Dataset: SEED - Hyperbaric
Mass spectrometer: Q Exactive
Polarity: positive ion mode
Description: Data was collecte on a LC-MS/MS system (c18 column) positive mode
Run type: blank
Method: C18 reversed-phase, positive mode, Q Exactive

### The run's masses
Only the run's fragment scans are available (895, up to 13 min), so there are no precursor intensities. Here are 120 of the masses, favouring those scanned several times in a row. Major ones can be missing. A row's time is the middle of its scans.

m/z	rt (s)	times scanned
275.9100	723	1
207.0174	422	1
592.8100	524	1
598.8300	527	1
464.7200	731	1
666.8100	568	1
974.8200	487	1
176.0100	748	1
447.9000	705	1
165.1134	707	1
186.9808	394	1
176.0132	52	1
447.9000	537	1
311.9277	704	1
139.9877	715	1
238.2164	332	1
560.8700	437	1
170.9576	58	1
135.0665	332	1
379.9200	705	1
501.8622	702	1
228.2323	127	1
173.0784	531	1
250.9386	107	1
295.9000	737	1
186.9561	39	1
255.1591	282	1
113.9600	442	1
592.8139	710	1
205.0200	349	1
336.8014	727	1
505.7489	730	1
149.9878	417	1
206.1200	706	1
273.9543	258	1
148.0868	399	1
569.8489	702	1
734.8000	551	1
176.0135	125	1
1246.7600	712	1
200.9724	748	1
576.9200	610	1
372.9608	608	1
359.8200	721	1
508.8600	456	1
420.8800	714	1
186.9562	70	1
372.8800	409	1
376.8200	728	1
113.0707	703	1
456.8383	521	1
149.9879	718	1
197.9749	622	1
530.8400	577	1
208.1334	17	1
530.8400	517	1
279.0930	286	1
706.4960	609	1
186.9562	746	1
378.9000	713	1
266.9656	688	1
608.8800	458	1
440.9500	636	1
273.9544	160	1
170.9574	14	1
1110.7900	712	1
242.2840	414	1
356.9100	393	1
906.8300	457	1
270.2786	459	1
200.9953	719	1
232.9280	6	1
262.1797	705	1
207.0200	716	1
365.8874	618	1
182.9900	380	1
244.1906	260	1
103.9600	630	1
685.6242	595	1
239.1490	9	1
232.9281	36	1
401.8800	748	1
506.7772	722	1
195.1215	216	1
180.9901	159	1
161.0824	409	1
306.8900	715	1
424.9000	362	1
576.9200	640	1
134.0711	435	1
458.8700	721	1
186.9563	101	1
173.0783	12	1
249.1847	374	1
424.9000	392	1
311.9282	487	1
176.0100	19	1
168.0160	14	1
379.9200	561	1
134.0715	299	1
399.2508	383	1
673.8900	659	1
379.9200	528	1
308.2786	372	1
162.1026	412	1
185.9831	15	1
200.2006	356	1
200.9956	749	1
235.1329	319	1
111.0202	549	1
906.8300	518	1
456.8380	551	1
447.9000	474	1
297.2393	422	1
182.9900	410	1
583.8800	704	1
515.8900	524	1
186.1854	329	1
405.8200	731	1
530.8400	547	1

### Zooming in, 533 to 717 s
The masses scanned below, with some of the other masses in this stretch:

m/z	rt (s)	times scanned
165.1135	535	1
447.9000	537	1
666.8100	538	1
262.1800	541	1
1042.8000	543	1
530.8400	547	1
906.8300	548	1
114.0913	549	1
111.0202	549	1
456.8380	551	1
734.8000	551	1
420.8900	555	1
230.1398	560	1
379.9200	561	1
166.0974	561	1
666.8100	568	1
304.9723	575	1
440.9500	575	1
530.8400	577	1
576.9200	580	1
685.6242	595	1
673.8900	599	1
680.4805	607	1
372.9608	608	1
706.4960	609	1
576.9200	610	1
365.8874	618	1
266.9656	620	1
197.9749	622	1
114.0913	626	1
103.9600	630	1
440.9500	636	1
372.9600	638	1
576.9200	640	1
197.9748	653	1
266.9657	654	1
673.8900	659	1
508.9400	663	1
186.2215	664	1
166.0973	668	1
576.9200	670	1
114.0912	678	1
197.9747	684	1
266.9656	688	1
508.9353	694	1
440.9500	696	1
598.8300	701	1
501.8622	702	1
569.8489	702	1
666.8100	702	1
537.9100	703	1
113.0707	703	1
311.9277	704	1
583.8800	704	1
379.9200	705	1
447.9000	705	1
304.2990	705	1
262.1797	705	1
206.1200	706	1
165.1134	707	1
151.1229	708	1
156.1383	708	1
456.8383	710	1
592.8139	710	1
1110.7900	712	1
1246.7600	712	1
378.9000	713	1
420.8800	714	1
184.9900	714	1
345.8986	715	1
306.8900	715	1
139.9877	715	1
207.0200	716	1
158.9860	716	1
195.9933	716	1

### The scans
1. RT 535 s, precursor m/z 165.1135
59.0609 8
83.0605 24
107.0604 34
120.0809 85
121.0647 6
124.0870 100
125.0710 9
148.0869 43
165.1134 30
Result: The ion is C8H13N4+. (p = 1.00).
Peak assignments: 165.1134 = precursor; 148.0869 = C8H10N3+ loss of NH3; 124.0870 = C6H10N3+ loss of C2H3N; 107.0604 = C6H7N2+ loss of C2H6N2; 83.0605 = C4H7N2+ loss of C4H6N2; 59.0609 = C2H7N2+

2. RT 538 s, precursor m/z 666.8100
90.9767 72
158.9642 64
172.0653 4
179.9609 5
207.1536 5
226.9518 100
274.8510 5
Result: Reads as inorganic or metal-containing ion. (p = 0.80)

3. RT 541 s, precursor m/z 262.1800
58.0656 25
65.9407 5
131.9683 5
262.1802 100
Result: The ion is C16H24NO2+. (p = 0.94).
Peak assignments: 262.1802 = precursor; 58.0656 = C3H8N+

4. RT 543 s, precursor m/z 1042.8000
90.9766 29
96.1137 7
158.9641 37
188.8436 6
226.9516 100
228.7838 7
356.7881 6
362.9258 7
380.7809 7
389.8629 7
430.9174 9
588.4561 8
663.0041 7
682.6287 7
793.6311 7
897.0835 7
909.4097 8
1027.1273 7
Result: Reads as salt cluster ion. (p = 0.90)

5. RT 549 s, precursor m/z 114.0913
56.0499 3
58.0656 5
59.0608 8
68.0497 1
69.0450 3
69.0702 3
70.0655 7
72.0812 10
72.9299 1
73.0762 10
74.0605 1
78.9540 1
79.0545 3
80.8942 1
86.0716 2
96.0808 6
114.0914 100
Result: Likely formula C6H11NO ([M+H]+, ion C6H12NO+). (p = 0.76).
Peak assignments: 114.0914 = precursor; 96.0808 = C6H10N+ loss of H2O; 79.0545 = C6H7+ loss of H2O + NH3; 74.0605 = C3H8NO+ loss of C3H4; 72.0812 = C4H10N+ loss of C2H2O; 70.0655 = C4H8N+ loss of C2H4O; 69.0702 = C5H9+ loss of CH3NO; 68.0497 = C4H6N+ loss of C2H6O; 58.0656 = C3H8N+ loss of C3H4O; 56.0499 = C3H6N+ loss of C3H6O
Candidates for C6H11NO [M+H]+, with the chance of each: Caprolactam, OC1=NCCCCC1 0.46; 3-iminohexan-2-one, CCCC(=N)C(C)=O 0.06; something else 0.48

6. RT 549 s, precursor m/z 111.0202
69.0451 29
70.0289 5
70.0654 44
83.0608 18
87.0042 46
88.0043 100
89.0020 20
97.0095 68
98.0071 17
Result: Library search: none. No confident formula.

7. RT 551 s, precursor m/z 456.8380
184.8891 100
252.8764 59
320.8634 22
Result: Reads as inorganic or metal-containing ion. (p = 0.80)

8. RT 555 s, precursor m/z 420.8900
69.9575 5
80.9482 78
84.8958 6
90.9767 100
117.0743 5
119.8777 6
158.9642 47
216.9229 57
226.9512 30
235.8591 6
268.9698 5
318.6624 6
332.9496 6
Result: Reads as inorganic or metal-containing ion. (p = 0.80)

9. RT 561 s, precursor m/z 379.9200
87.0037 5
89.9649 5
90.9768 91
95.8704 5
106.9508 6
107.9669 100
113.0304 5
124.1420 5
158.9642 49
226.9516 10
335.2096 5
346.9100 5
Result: Reads as inorganic or metal-containing ion. (p = 0.80)

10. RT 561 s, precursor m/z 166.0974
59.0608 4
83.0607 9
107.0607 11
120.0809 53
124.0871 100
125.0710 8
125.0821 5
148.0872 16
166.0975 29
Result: The ion is C8H12N3O+. (p = 1.00).
Peak assignments: 166.0975 = precursor; 148.0872 = C8H10N3+ loss of H2O; 125.0710 = C6H9N2O+ loss of C2H3N; 124.0871 = C6H10N3+ loss of C2H2O; 107.0607 = C6H7N2+ loss of C2H5NO; 83.0607 = C4H7N2+ loss of C4H5NO; 59.0608 = C2H7N2+

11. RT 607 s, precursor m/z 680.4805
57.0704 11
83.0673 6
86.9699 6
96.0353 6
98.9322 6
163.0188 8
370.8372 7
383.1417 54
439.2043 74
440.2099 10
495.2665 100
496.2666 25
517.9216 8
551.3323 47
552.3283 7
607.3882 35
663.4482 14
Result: Likely Tris(2,4-di-tert-butylphenyl)phosphate, CC(C)(C)c1ccc(OP(=O)(Oc2ccc(C(C)(C)C)cc2C(C)(C)C)Oc2ccc(C(C)(C)C)cc2C(C)(C)C)c(C(C)(C)C)c1 (C42H63O4P, [M+NH4]+). (p = 0.84).
Peak assignments: 495.2665 = C30H40O4P+; 439.2043 = C26H32O4P+; 383.1417 = C22H24O4P+; 57.0704 = C4H9+
Candidates for C42H63O4P [M+NH4]+, with the chance of each: Tris(2,4-di-tert-butylphenyl)phosphate, CC(C)(C)c1ccc(OP(=O)(Oc2ccc(C(C)(C)C)cc2C(C)(C)C)Oc2ccc(C(C)(C)C)cc2C(C)(C)C)c(C(C)(C)C)c1 0.84; something else 0.16

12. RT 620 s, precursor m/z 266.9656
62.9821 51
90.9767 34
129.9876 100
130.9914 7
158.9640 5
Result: Reads as inorganic or metal-containing ion. (p = 0.80)

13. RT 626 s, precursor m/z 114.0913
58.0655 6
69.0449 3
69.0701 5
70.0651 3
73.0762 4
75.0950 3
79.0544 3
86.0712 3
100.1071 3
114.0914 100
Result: Likely formula C6H11NO ([M+H]+, ion C6H12NO+). (p = 0.87).
Peak assignments: 114.0914 = precursor; 79.0544 = C6H7+ loss of H2O + NH3; 70.0651 = C4H8N+ loss of C2H4O; 69.0701 = C5H9+ loss of CH3NO; 58.0655 = C3H8N+ loss of C3H4O

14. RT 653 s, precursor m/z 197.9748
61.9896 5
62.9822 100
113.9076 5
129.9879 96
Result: Reads as inorganic or metal-containing ion. (p = 0.65)

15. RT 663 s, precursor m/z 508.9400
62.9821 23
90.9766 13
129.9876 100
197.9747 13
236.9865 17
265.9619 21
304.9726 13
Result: Reads as inorganic or metal-containing ion. (p = 0.80)

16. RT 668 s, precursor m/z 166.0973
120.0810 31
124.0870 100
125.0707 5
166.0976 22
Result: Likely formula C8H11N3O ([M+H]+, ion C8H12N3O+). (p = 0.86).
Peak assignments: 166.0976 = precursor; 125.0707 = C6H9N2O+ loss of C2H3N; 124.0870 = C6H10N3+ loss of C2H2O

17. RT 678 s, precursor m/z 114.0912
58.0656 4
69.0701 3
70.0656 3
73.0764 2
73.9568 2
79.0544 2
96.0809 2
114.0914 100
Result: The ion is C6H12NO+. (p = 1.00).
Peak assignments: 114.0914 = precursor; 96.0809 = C6H10N+ loss of H2O; 79.0544 = C6H7+ loss of H2O + NH3; 70.0656 = C4H8N+ loss of C2H4O; 69.0701 = C5H9+ loss of CH3NO; 58.0656 = C3H8N+ loss of C3H4O

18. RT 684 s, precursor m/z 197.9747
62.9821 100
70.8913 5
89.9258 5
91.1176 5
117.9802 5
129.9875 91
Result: Reads as inorganic or metal-containing ion. (p = 0.65)

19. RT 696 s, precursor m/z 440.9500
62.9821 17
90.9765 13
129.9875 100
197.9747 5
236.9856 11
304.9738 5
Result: Reads as inorganic or metal-containing ion. (p = 0.80)

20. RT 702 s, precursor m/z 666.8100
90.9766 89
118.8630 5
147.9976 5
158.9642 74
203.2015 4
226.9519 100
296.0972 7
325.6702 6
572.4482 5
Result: Reads as inorganic or metal-containing ion. (p = 0.80)

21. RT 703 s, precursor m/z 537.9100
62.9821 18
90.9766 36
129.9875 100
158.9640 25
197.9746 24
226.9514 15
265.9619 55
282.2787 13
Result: Reads as inorganic or metal-containing ion. (p = 0.80)

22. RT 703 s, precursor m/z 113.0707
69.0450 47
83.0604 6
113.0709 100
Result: Tentatively OCCn1ccnc1 (C5H8N2O, [M+H]+). (p = 0.58). Class: Azoles.
Peak assignments: 113.0709 = precursor; 83.0604 = C4H7N2+ loss of CH2O; 69.0450 = C3H5N2+ loss of C2H4O
Candidates for C5H8N2O [M+H]+, with the chance of each: OCCn1ccnc1 0.58; something else 0.42

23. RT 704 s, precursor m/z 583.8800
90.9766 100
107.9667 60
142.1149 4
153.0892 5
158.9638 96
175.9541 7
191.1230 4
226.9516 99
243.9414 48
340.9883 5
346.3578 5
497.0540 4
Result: Reads as inorganic or metal-containing ion. (p = 0.80)

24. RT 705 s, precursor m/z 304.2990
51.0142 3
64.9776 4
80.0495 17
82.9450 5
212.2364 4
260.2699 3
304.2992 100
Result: [M]+ of C21H38N; a weak lead is Cetylpyridinium, CCCCCCCCCCCCCCCC[n+]1ccccc1 or something close to it.

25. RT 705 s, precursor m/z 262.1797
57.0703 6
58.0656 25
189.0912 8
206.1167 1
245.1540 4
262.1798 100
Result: The ion is C16H24NO2+. (p = 1.00).
Peak assignments: 262.1798 = precursor; 245.1540 = C16H21O2+ loss of NH3; 206.1167 = C12H16NO2+ loss of C4H8; 189.0912 = C12H13O2+ loss of C4H11N; 58.0656 = C3H8N+; 57.0703 = C4H9+

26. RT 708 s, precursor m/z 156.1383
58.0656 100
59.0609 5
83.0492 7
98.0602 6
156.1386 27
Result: Likely Triacetonamine, CC1(C)CC(=O)CC(C)(C)N1 (C9H17NO, [M+H]+). (p = 0.83).
Peak assignments: 156.1386 = precursor; 98.0602 = C5H8NO+ loss of C4H10; 83.0492 = C5H7O+ loss of C4H11N; 58.0656 = C3H8N+ loss of C6H10O
Candidates for C9H17NO [M+H]+, with the chance of each: Triacetonamine, CC1(C)CC(=O)CC(C)(C)N1 0.83; something else 0.17

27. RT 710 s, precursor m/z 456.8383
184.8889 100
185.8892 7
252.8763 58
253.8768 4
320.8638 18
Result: Reads as inorganic or metal-containing ion. (p = 0.80)

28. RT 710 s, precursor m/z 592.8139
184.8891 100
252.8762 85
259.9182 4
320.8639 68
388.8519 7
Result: Reads as inorganic or metal-containing ion. (p = 0.80)

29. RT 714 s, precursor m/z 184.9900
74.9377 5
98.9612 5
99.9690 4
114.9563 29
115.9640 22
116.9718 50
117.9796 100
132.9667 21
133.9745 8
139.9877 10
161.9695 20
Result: Reads as inorganic or metal-containing ion. (p = 0.80)

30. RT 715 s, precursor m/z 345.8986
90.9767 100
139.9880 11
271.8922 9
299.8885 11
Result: Reads as inorganic or metal-containing ion. (p = 0.80)

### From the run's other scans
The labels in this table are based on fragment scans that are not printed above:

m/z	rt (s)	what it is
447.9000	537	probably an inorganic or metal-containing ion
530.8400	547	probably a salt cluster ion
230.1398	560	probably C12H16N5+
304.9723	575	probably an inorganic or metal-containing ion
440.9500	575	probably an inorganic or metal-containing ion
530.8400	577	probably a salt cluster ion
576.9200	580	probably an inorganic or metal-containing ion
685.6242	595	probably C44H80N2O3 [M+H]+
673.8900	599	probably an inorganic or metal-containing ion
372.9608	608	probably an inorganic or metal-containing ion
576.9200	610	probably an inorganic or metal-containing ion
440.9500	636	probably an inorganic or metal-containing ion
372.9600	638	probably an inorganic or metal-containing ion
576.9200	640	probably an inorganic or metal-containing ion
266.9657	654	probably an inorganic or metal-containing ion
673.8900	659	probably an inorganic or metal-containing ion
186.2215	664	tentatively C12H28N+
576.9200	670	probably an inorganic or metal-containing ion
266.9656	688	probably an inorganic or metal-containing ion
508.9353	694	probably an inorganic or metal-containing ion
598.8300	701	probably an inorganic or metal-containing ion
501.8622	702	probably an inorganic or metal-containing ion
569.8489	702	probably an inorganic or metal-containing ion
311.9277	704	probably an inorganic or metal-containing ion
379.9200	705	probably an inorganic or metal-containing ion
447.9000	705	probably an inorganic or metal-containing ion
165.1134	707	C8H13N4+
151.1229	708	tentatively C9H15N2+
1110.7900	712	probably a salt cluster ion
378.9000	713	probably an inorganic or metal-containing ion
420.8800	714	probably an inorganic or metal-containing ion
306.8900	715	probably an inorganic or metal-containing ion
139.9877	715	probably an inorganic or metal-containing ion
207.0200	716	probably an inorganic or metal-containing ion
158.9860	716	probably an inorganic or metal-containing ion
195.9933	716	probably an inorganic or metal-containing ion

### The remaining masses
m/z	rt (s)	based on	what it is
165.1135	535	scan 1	C8H13N4+
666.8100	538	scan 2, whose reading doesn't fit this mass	unknown
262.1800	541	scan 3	C16H24NO2+
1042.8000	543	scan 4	probably a salt cluster ion
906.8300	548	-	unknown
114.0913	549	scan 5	probably C6H11NO [M+H]+
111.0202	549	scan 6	unknown
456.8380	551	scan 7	probably an inorganic or metal-containing ion
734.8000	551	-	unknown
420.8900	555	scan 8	probably an inorganic or metal-containing ion
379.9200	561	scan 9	probably an inorganic or metal-containing ion
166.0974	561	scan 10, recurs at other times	C8H12N3O+ (perhaps background, or a peak's tail)
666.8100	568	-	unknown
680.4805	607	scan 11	likely Tris(2,4-di-tert-butylphenyl)phosphate, C42H63O4P [M+NH4]+, usually a lab contaminant
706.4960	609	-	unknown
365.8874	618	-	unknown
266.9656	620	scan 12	probably an inorganic or metal-containing ion
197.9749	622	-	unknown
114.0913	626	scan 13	probably C6H11NO [M+H]+
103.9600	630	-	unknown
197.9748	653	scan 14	probably an inorganic or metal-containing ion
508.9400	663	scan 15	probably an inorganic or metal-containing ion
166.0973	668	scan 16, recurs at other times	probably C8H11N3O [M+H]+ (perhaps background, or a peak's tail)
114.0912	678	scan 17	C6H12NO+
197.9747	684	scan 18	probably an inorganic or metal-containing ion
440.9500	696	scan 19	probably an inorganic or metal-containing ion
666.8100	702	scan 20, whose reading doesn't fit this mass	unknown
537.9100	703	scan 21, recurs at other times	probably an inorganic or metal-containing ion (perhaps background, or a peak's tail)
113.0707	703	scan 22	tentatively OCCn1ccnc1, C5H8N2O [M+H]+
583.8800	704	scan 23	probably an inorganic or metal-containing ion
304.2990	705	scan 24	tentatively Cetylpyridinium or an isomer, C21H38N [M]+, usually a lab contaminant
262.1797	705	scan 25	C16H24NO2+
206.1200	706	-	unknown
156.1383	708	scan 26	likely Triacetonamine, C9H17NO [M+H]+, usually a lab contaminant
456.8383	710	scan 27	probably an inorganic or metal-containing ion
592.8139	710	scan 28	probably an inorganic or metal-containing ion
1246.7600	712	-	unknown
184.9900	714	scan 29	probably an inorganic or metal-containing ion
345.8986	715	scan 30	probably an inorganic or metal-containing ion